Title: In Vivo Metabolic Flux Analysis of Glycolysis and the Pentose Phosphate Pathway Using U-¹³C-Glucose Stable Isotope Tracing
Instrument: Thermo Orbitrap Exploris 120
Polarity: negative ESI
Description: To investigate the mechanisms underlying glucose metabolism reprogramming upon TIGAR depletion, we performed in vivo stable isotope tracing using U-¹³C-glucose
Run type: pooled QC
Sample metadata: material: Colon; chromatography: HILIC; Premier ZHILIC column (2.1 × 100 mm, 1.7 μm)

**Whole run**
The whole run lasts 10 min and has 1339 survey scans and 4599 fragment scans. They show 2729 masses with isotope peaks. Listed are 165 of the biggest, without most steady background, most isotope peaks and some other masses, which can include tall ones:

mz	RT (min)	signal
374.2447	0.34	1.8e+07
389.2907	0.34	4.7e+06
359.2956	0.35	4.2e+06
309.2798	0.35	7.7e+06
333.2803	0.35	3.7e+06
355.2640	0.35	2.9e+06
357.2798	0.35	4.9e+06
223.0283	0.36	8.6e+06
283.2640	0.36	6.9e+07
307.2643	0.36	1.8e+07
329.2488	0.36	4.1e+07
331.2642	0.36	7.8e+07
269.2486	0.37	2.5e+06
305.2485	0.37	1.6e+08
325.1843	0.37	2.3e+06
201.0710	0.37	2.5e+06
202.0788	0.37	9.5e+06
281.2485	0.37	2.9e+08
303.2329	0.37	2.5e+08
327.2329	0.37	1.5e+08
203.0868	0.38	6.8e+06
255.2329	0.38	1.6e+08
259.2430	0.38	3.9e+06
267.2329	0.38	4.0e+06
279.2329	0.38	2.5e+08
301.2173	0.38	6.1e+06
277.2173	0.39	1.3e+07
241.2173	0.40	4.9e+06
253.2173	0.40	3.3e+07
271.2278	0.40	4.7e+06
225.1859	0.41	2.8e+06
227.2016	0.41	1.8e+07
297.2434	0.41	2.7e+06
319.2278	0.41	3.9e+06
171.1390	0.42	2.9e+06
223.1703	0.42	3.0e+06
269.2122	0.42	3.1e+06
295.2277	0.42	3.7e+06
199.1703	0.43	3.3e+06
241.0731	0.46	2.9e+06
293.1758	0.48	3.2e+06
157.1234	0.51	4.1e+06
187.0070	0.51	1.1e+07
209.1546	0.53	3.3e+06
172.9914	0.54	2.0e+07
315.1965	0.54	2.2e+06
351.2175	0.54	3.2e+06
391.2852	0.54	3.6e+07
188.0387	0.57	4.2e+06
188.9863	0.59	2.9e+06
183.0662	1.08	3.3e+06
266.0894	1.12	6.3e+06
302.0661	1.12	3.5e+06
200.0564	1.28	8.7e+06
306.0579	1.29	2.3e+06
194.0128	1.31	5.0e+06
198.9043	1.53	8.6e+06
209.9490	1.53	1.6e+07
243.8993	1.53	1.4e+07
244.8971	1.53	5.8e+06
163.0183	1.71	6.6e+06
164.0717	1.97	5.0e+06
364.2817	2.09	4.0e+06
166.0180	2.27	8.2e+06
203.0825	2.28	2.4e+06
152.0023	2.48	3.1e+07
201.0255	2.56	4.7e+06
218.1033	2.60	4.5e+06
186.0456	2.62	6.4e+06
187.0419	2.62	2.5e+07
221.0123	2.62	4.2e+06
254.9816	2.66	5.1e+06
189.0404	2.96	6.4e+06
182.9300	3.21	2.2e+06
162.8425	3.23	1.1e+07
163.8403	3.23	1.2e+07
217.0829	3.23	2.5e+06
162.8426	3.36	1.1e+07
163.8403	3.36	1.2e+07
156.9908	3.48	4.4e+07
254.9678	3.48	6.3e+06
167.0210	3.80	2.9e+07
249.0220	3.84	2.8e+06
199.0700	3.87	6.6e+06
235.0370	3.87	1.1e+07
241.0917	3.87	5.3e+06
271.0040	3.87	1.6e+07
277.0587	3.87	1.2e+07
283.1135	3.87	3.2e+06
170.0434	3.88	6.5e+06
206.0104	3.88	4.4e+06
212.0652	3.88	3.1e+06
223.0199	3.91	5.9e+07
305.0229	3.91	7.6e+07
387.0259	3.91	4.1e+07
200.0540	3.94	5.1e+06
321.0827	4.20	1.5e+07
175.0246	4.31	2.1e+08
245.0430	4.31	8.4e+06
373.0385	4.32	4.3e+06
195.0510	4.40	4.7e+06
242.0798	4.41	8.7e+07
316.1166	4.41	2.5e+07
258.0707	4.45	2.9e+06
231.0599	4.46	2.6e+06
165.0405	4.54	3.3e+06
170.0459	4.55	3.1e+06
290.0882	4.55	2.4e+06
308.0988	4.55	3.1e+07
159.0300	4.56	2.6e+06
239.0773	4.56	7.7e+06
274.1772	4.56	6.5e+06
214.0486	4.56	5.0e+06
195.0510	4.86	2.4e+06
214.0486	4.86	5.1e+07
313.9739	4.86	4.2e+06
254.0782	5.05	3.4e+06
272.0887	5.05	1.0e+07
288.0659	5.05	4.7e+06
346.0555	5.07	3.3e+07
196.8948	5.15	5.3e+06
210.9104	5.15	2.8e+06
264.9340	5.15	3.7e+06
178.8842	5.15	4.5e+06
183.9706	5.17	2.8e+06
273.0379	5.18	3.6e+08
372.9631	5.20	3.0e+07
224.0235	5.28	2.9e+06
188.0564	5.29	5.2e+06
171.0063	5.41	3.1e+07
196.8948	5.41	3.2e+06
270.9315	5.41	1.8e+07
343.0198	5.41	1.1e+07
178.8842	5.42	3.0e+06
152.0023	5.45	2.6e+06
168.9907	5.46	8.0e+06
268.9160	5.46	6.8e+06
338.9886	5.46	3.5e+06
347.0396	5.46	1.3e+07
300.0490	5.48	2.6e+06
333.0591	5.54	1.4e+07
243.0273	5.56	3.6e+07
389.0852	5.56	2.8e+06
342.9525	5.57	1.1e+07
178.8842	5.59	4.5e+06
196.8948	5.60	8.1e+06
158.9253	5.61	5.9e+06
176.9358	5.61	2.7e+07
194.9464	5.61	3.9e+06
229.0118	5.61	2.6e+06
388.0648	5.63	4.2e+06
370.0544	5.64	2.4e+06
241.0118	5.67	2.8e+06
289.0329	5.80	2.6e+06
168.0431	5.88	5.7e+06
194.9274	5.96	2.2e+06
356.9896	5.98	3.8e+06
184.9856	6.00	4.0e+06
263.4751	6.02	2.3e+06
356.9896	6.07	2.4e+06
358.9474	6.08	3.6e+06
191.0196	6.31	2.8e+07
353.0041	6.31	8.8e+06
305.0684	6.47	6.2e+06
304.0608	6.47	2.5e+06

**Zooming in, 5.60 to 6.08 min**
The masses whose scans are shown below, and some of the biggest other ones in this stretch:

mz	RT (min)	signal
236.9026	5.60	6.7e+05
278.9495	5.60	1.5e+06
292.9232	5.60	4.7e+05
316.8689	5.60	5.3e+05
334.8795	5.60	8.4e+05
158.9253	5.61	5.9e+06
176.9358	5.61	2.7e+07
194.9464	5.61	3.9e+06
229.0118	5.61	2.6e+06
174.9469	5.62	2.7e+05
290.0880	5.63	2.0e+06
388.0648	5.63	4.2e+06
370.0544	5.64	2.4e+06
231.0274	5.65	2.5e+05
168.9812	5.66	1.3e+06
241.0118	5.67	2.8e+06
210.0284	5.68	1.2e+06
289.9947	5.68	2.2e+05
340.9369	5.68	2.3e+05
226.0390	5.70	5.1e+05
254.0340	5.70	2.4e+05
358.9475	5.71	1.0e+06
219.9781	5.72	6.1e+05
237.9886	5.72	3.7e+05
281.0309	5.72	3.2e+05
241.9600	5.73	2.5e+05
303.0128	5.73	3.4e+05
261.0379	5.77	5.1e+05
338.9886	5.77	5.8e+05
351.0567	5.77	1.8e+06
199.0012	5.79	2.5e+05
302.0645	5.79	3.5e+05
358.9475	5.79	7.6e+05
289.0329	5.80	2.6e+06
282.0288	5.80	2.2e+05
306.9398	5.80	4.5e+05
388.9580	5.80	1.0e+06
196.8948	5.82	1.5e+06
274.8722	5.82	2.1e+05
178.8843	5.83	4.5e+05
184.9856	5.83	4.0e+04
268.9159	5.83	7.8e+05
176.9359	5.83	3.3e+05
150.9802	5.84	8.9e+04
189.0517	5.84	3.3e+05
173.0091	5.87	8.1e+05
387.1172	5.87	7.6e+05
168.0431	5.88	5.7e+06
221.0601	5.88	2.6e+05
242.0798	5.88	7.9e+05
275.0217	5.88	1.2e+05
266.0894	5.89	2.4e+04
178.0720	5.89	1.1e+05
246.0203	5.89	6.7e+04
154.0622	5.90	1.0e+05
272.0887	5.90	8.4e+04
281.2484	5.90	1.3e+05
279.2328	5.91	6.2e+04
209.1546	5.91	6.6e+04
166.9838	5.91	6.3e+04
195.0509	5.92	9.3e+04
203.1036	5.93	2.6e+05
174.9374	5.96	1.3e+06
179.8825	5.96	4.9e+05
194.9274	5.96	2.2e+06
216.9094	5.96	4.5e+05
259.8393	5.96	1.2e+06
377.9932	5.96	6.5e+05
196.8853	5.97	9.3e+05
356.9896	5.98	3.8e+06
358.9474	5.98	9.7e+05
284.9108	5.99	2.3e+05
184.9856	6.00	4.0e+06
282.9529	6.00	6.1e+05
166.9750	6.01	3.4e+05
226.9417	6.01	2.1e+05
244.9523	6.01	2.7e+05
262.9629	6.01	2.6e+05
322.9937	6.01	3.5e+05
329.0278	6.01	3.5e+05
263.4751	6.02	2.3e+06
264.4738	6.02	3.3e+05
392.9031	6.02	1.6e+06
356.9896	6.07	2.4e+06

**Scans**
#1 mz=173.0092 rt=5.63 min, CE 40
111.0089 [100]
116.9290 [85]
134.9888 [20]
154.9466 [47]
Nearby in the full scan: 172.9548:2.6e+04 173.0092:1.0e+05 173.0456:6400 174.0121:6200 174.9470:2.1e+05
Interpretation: Composition C6H5O6-; not identified further. Much of the strong signal is not assigned to this ion.

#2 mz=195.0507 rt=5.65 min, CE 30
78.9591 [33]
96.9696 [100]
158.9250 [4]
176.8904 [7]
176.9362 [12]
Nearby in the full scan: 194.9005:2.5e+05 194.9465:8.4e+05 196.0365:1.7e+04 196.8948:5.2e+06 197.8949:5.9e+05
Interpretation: Tentative composition C6H11O7-. Much of the strong signal is not assigned to this ion. The spectrum may be mixed.

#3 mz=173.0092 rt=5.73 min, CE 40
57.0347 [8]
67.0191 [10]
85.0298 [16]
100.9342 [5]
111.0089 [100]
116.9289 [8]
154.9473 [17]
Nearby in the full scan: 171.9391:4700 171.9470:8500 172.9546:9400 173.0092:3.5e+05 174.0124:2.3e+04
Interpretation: Ion C6H5O6-, likely [M-H]- of C6H6O6; structure open. Class: Carboxylic acids and derivatives.
Peak formulas, by exact mass:
  111.0089 C5H3O3- loss of CH2O3
  85.0298 C4H5O2- loss of C2O4
  67.0191 C4H3O-
  57.0347 C3H5O-

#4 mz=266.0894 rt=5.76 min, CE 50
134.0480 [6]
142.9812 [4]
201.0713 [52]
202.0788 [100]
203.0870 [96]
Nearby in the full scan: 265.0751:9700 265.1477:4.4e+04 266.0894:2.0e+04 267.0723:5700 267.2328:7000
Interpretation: Tentative composition C10H12N5O4-. Much of the strong signal is not assigned to this ion.

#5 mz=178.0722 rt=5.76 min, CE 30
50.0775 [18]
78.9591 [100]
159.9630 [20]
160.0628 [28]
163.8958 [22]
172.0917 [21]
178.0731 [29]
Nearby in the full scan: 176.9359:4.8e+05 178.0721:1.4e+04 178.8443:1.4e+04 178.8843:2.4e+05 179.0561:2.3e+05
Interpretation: Composition C6H12NO5-; not identified further. This scan alone may not settle the call. Much of the strong signal is not assigned to this ion.

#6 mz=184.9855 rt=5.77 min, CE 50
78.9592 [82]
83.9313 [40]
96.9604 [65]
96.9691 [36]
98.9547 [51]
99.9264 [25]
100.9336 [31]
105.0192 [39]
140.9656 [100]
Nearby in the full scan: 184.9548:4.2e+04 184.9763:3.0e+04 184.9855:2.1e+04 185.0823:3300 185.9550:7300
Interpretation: Ion C3H6O7P-, likely [M-H]- of C3H7O7P; structure open. Much of the strong signal is not assigned to this ion. The spectrum may be mixed.

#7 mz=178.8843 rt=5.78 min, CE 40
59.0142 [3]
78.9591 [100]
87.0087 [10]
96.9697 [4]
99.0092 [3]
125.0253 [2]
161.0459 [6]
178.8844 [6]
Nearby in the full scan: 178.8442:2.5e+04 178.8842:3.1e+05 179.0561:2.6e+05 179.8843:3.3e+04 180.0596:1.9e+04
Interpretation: Formula: undetermined. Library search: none. The spectrum may be mixed.

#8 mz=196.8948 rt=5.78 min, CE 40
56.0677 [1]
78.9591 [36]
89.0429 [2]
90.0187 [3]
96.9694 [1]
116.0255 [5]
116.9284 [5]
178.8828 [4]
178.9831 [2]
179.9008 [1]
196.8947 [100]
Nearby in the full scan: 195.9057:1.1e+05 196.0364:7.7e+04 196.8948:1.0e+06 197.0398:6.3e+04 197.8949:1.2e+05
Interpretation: Reads as inorganic or metal-containing ion.

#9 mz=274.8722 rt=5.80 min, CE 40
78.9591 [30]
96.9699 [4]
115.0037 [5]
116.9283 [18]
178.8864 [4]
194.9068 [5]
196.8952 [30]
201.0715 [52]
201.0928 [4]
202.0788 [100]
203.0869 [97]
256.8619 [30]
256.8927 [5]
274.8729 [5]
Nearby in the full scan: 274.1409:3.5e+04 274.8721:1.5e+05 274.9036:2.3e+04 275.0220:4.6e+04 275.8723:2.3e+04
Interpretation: Reads as inorganic or metal-containing ion.

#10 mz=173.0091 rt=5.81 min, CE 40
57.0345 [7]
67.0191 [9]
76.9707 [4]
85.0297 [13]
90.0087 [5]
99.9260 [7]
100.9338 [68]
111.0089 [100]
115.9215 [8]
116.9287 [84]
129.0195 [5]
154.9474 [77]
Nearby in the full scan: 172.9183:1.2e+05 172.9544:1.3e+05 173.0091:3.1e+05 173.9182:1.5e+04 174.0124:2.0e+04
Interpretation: Ion C6H5O6-, likely [M-H]- of C6H6O6; structure open. Much of the strong signal is not assigned to this ion.

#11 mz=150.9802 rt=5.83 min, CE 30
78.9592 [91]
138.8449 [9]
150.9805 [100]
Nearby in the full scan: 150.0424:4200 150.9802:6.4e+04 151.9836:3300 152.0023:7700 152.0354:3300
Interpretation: Composition C3H4O5P-; not identified further. Another ion of the same compound would help confirm this.
Peak formulas, by exact mass:
  150.9805 C3H4O5P- precursor
  78.9592 O3P- loss of C3H4O2

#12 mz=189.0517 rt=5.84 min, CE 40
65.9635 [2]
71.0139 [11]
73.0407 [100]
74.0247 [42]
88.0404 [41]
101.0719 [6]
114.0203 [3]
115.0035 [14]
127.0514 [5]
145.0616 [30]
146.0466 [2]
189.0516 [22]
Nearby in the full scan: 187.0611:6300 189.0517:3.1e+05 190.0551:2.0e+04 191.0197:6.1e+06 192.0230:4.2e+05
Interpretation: Likely Glycyl-dl-aspartic acid, NCC(=O)NC(CC(=O)O)C(=O)O or a close isomer (C6H10N2O5, [M-H]-). Class: Carboxylic acids and derivatives.
Peak formulas, by exact mass:
  189.0516 C6H9N2O5- precursor
  145.0616 C5H9N2O3- loss of CO2
  127.0514 C5H7N2O2- loss of CH2O3
  115.0035 C4H3O4- loss of C2H6N2O
  101.0719 C4H9N2O- loss of C2O4
  88.0404 C3H6NO2-
  74.0247 C2H4NO2-
  73.0407 C2H5N2O-
  71.0139 C3H3O2-

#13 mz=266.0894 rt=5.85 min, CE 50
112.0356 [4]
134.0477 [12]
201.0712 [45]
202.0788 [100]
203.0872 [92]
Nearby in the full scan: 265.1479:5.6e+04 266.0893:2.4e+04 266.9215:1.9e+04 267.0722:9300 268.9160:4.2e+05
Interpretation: Tentative composition C10H12N5O4-. Much of the strong signal is not assigned to this ion.

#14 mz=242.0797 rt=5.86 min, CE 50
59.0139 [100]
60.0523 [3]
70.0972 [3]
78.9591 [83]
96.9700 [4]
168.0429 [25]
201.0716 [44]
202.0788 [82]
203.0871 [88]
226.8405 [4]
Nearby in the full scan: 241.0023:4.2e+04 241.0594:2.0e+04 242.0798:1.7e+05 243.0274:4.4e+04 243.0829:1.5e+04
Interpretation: Tentative composition C7H17NO6P-. Much of the strong signal is not assigned to this ion.

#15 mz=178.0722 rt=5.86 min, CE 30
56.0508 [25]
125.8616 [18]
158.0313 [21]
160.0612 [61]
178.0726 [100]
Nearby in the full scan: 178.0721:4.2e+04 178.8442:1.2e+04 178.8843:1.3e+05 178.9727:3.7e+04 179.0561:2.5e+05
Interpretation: Ion C6H12NO5-, likely [M-H]- of C6H13NO5; structure open.
Peak formulas, by exact mass:
  178.0726 C6H12NO5- precursor
  160.0612 C6H10NO4- loss of H2O
  56.0508 C3H6N-

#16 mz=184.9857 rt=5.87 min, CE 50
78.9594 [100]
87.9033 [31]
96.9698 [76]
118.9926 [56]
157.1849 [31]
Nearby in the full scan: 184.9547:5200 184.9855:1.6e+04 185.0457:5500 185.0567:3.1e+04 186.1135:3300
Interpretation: Tentatively 3-phosphoglyceric acid, O=C(O)C(O)COP(=O)(O)O or a related isomer (C3H7O7P, [M-H]-). The spectrum may be mixed.
Ranked candidates for C3H7O7P [M-H]-:
  3-phosphoglyceric acid, O=C(O)C(O)COP(=O)(O)O (0.43)
  2-phosphoglyceric acid, O=C(O)C(CO)OP(=O)(O)O (0.18)
  other (0.39)
Peak formulas, by exact mass:
  96.9698 H2O4P- loss of C3H4O3
  78.9594 O3P-

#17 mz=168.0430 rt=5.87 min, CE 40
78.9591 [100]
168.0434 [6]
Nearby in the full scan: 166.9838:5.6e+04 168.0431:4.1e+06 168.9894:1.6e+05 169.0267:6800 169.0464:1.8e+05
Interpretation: Ion C4H11NO4P-, likely [M-H]- of C4H12NO4P; structure open. This scan alone may not settle the call.
Ranked candidates for C4H12NO4P [M-H]-:
  Demanyl phosphate, CN(C)CCOP(=O)(O)O (0.31)
  3-aminobutan-2-yl dihydrogen phosphate, CC(N)C(C)OP(=O)(O)O (0.06)
  2-aminoethyl ethyl hydrogen phosphate, CCOP(=O)(O)OCCN (in silico) (0.03)
  other (0.60)
Peak formulas, by exact mass:
  168.0434 C4H11NO4P- precursor
  78.9591 O3P- loss of C4H11NO

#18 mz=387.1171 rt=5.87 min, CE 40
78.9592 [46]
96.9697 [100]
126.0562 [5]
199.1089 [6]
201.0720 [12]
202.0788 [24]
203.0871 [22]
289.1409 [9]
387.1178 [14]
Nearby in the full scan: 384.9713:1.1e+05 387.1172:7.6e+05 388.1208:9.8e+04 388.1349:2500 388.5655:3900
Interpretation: Ion C12H24N2O10P-, likely [M-H]- of C12H25N2O10P; structure open.
Peak formulas, by exact mass:
  387.1178 C12H24N2O10P- precursor
  289.1409 C12H21N2O6- loss of H3PO4
  199.1089 C9H15N2O3-
  126.0562 C6H8NO2-
  96.9697 H2O4P-
  78.9592 O3P-

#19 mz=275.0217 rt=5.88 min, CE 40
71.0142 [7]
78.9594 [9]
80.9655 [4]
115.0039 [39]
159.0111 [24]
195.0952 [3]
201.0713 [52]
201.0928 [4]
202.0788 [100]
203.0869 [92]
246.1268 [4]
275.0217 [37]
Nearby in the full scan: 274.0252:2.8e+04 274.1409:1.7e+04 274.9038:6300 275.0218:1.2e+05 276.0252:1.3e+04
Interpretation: Low-mass fragments fit 115.0039 C4H3O4-, 71.0142 C3H3O2-. Formula: undetermined. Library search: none.

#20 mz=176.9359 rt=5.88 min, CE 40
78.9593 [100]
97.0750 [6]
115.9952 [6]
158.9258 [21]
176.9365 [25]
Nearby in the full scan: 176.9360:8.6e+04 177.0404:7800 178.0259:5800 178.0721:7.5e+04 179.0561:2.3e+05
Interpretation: Reads as inorganic or metal-containing ion.

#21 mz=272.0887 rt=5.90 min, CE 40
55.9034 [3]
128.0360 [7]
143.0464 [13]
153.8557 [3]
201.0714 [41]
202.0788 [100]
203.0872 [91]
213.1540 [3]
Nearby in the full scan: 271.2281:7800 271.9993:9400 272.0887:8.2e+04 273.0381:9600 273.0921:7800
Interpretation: Tentative composition C10H14N3O6-. This spectrum alone may not be enough to confirm it. Much of the strong signal is not assigned to this ion.

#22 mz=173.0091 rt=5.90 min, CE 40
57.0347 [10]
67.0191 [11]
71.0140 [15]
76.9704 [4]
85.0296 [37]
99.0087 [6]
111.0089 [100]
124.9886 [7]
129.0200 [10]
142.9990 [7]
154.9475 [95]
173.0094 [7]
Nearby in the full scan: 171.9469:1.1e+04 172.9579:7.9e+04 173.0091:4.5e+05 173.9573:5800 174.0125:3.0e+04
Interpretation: Ion C6H5O6-, likely [M-H]- of C6H6O6; structure open.
Ranked candidates:
  5-oxooxolane-2,3-dicarboxylic acid, O=C1CC(C(=O)O)C(C(=O)O)O1 as [M-H]- (0.06)
  O=C1OC2C(O)C(=O)OC2C1O as [M-H]- (0.05)
  3-(carboxymethyl)-4-oxooxetane-2-carboxylic acid, O=C(O)CC1C(=O)OC1C(=O)O as [M-H]- (0.04)
  Citric acid, O=C(O)CC(O)(CC(=O)O)C(=O)O as [M-H-H2O]- (0.04)
  other (0.81)
Peak formulas, by exact mass:
  173.0094 C6H5O6- precursor
  142.9990 C5H3O5- loss of CH2O
  129.0200 C5H5O4- loss of CO2
  111.0089 C5H3O3- loss of CH2O3
  99.0087 C4H3O3- loss of C2H2O3
  85.0296 C4H5O2- loss of C2O4
  71.0140 C3H3O2-
  67.0191 C4H3O-
  57.0347 C3H5O-

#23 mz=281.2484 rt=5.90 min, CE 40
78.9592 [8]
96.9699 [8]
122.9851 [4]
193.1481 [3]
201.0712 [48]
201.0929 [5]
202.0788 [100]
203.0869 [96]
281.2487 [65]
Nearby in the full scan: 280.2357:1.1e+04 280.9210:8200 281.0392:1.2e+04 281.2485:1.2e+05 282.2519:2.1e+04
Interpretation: Composition C18H33O2-; not identified further. Much of the strong signal is not assigned to this ion.

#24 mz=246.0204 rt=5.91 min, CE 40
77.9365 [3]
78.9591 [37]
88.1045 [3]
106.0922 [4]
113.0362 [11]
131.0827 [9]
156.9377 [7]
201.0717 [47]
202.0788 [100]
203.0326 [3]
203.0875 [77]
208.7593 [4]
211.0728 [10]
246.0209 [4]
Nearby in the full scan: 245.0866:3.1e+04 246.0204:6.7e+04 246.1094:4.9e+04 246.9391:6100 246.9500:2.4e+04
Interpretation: Low-mass fragments fit 113.0362 C4H5N2O2-. Formula: undetermined. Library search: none.

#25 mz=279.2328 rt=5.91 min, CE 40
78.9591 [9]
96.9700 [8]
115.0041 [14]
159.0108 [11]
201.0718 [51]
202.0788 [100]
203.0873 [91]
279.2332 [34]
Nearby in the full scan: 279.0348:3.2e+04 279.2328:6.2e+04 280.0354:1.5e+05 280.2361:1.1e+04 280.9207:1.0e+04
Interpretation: Tentative composition C18H31O2-. Much of the strong signal is not assigned to this ion.

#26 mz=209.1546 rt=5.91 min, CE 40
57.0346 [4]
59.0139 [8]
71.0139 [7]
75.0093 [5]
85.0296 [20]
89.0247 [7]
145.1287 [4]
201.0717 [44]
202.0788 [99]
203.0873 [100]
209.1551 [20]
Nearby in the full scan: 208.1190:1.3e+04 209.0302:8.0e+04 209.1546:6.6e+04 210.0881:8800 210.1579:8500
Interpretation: Low-mass fragments fit 85.0296 C4H5O2-, 71.0139 C3H3O2-, 59.0139 C2H3O2-. Formula: undetermined. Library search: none. The spectrum may be mixed.

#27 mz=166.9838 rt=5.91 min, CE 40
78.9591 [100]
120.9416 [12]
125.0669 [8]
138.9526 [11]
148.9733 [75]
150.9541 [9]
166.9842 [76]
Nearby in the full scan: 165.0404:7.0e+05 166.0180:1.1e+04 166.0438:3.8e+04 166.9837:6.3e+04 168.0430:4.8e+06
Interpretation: Reads as inorganic or metal-containing ion.

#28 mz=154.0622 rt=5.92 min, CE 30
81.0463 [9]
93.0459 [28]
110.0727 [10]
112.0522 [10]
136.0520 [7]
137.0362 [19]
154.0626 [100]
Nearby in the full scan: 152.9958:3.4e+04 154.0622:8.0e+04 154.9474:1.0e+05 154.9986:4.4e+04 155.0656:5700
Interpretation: Neutral formula C6H9N3O2 ([M-H]-); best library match histidine, SMILES NC(Cc1c[nH]cn1)C(=O)O. Class: Organic acids and derivatives / Carboxylic acids and derivatives.
Peak formulas, by exact mass:
  154.0626 C6H8N3O2- precursor
  137.0362 C6H5N2O2- loss of NH3
  136.0520 C6H6N3O- loss of H2O
  110.0727 C5H8N3- loss of CO2
  93.0459 C5H5N2- loss of CH3NO2
  81.0463 C4H5N2- from *Cc1c[nH]cn1

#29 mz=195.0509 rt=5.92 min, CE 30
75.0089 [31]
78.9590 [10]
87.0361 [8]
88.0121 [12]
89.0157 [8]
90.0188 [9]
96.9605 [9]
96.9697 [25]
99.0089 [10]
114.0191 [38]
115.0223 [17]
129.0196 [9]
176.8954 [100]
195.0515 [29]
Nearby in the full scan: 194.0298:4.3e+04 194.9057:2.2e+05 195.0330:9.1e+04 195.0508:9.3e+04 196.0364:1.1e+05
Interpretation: Tentative composition C6H11O7-. This scan alone may not settle the call. The spectrum may be mixed.

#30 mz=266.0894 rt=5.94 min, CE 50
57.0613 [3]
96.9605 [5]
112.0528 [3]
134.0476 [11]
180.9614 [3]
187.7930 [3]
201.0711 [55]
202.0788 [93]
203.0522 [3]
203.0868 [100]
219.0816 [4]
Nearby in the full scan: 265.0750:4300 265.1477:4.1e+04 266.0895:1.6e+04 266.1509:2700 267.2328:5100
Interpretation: Tentative composition C10H12N5O4-. Much of the strong signal is not assigned to this ion.

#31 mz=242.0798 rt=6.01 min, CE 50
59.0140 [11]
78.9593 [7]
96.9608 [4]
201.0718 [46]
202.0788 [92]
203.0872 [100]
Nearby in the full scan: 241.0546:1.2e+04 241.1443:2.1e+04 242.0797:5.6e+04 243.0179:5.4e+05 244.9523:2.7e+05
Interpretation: Tentative composition C7H17NO6P-. This scan alone may not settle the call. Much of the strong signal is not assigned to this ion.

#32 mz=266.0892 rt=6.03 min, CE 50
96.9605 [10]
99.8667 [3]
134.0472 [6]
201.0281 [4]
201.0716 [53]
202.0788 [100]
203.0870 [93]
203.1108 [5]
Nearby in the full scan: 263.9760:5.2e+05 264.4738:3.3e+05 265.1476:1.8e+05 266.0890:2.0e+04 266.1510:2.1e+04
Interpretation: Tentative composition C10H12N5O4-. Much of the strong signal is not assigned to this ion. The spectrum may be mixed.

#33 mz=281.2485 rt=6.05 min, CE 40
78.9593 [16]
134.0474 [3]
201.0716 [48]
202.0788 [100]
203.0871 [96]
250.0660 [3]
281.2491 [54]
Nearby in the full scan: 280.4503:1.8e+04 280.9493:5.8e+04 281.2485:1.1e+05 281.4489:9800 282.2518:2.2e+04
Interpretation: Composition C18H33O2-; not identified further. Much of the strong signal is not assigned to this ion.

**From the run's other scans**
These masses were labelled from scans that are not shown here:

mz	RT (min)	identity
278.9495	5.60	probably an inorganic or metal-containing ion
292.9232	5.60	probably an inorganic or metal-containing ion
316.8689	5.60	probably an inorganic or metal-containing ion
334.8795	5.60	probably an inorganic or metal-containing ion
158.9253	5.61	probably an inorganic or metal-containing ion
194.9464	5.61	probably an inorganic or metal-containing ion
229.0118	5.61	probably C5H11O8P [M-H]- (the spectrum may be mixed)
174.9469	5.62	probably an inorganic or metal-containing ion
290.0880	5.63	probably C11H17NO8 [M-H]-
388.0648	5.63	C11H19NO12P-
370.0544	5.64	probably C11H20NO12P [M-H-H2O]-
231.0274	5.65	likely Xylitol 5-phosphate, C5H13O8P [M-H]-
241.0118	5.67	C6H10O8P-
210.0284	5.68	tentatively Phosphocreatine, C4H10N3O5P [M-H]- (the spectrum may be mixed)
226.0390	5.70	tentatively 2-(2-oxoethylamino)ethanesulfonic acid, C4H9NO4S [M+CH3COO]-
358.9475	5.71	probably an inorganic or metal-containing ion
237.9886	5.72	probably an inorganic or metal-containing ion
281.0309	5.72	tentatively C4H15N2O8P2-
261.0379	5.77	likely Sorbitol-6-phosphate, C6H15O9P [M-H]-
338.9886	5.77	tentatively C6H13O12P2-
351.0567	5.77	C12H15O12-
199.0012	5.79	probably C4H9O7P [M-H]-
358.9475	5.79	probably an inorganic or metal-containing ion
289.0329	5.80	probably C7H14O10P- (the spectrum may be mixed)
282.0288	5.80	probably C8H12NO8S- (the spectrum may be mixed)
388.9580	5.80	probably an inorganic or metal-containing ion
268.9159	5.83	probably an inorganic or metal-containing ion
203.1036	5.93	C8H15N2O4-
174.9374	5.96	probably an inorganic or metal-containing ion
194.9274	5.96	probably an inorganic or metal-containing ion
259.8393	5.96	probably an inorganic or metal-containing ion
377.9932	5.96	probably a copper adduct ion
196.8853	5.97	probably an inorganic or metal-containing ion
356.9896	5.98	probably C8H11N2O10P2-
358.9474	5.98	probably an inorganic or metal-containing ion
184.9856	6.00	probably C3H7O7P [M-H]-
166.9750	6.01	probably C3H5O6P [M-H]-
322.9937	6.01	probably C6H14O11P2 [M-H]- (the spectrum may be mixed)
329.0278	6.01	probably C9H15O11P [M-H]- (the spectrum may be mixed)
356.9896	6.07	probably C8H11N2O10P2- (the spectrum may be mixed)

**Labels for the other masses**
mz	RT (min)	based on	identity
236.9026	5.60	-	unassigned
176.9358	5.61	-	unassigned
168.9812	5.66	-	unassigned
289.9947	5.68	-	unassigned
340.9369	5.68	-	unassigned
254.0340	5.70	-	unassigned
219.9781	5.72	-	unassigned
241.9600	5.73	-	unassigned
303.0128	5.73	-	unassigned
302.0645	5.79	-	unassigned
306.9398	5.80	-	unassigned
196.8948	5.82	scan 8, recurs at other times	probably an inorganic or metal-containing ion (perhaps background, or a peak's tail)
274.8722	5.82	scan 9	probably an inorganic or metal-containing ion
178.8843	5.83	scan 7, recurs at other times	unassigned (perhaps background, or a peak's tail)
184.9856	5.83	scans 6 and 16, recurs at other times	tentatively 3-phosphoglyceric acid or an isomer, C3H7O7P [M-H]- (the spectrum may be mixed) (perhaps background, or a peak's tail)
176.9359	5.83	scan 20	probably an inorganic or metal-containing ion
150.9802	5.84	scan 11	probably C3H4O5P-
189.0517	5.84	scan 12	likely Glycyl-dl-aspartic acid or an isomer, C6H10N2O5 [M-H]-
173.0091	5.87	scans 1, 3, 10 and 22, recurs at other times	probably C6H6O6 [M-H]- (perhaps background, or a peak's tail)
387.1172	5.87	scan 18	probably C12H25N2O10P [M-H]-
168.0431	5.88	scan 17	probably C4H12NO4P [M-H]-
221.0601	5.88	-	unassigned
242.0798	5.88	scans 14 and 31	tentatively C7H17NO6P- (the spectrum may be mixed)
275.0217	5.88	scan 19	unassigned
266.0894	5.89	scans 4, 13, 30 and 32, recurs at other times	tentatively C10H12N5O4- (the spectrum may be mixed) (perhaps background, or a peak's tail)
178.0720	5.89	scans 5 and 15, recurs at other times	probably C6H13NO5 [M-H]- (perhaps background, or a peak's tail)
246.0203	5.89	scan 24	unassigned
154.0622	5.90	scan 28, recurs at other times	putatively histidine, C6H9N3O2 [M-H]- (perhaps background, or a peak's tail)
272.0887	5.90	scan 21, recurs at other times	tentatively C10H14N3O6- (the spectrum may be mixed) (perhaps background, or a peak's tail)
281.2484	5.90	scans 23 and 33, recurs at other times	probably C18H33O2- (the spectrum may be mixed) (perhaps background, or a peak's tail)
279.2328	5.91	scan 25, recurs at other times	tentatively C18H31O2- (the spectrum may be mixed) (perhaps background, or a peak's tail)
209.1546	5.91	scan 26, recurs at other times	unassigned (perhaps background, or a peak's tail)
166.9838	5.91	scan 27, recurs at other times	probably an inorganic or metal-containing ion (perhaps background, or a peak's tail)
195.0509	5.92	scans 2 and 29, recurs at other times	tentatively C6H11O7- (the spectrum may be mixed) (perhaps background, or a peak's tail)
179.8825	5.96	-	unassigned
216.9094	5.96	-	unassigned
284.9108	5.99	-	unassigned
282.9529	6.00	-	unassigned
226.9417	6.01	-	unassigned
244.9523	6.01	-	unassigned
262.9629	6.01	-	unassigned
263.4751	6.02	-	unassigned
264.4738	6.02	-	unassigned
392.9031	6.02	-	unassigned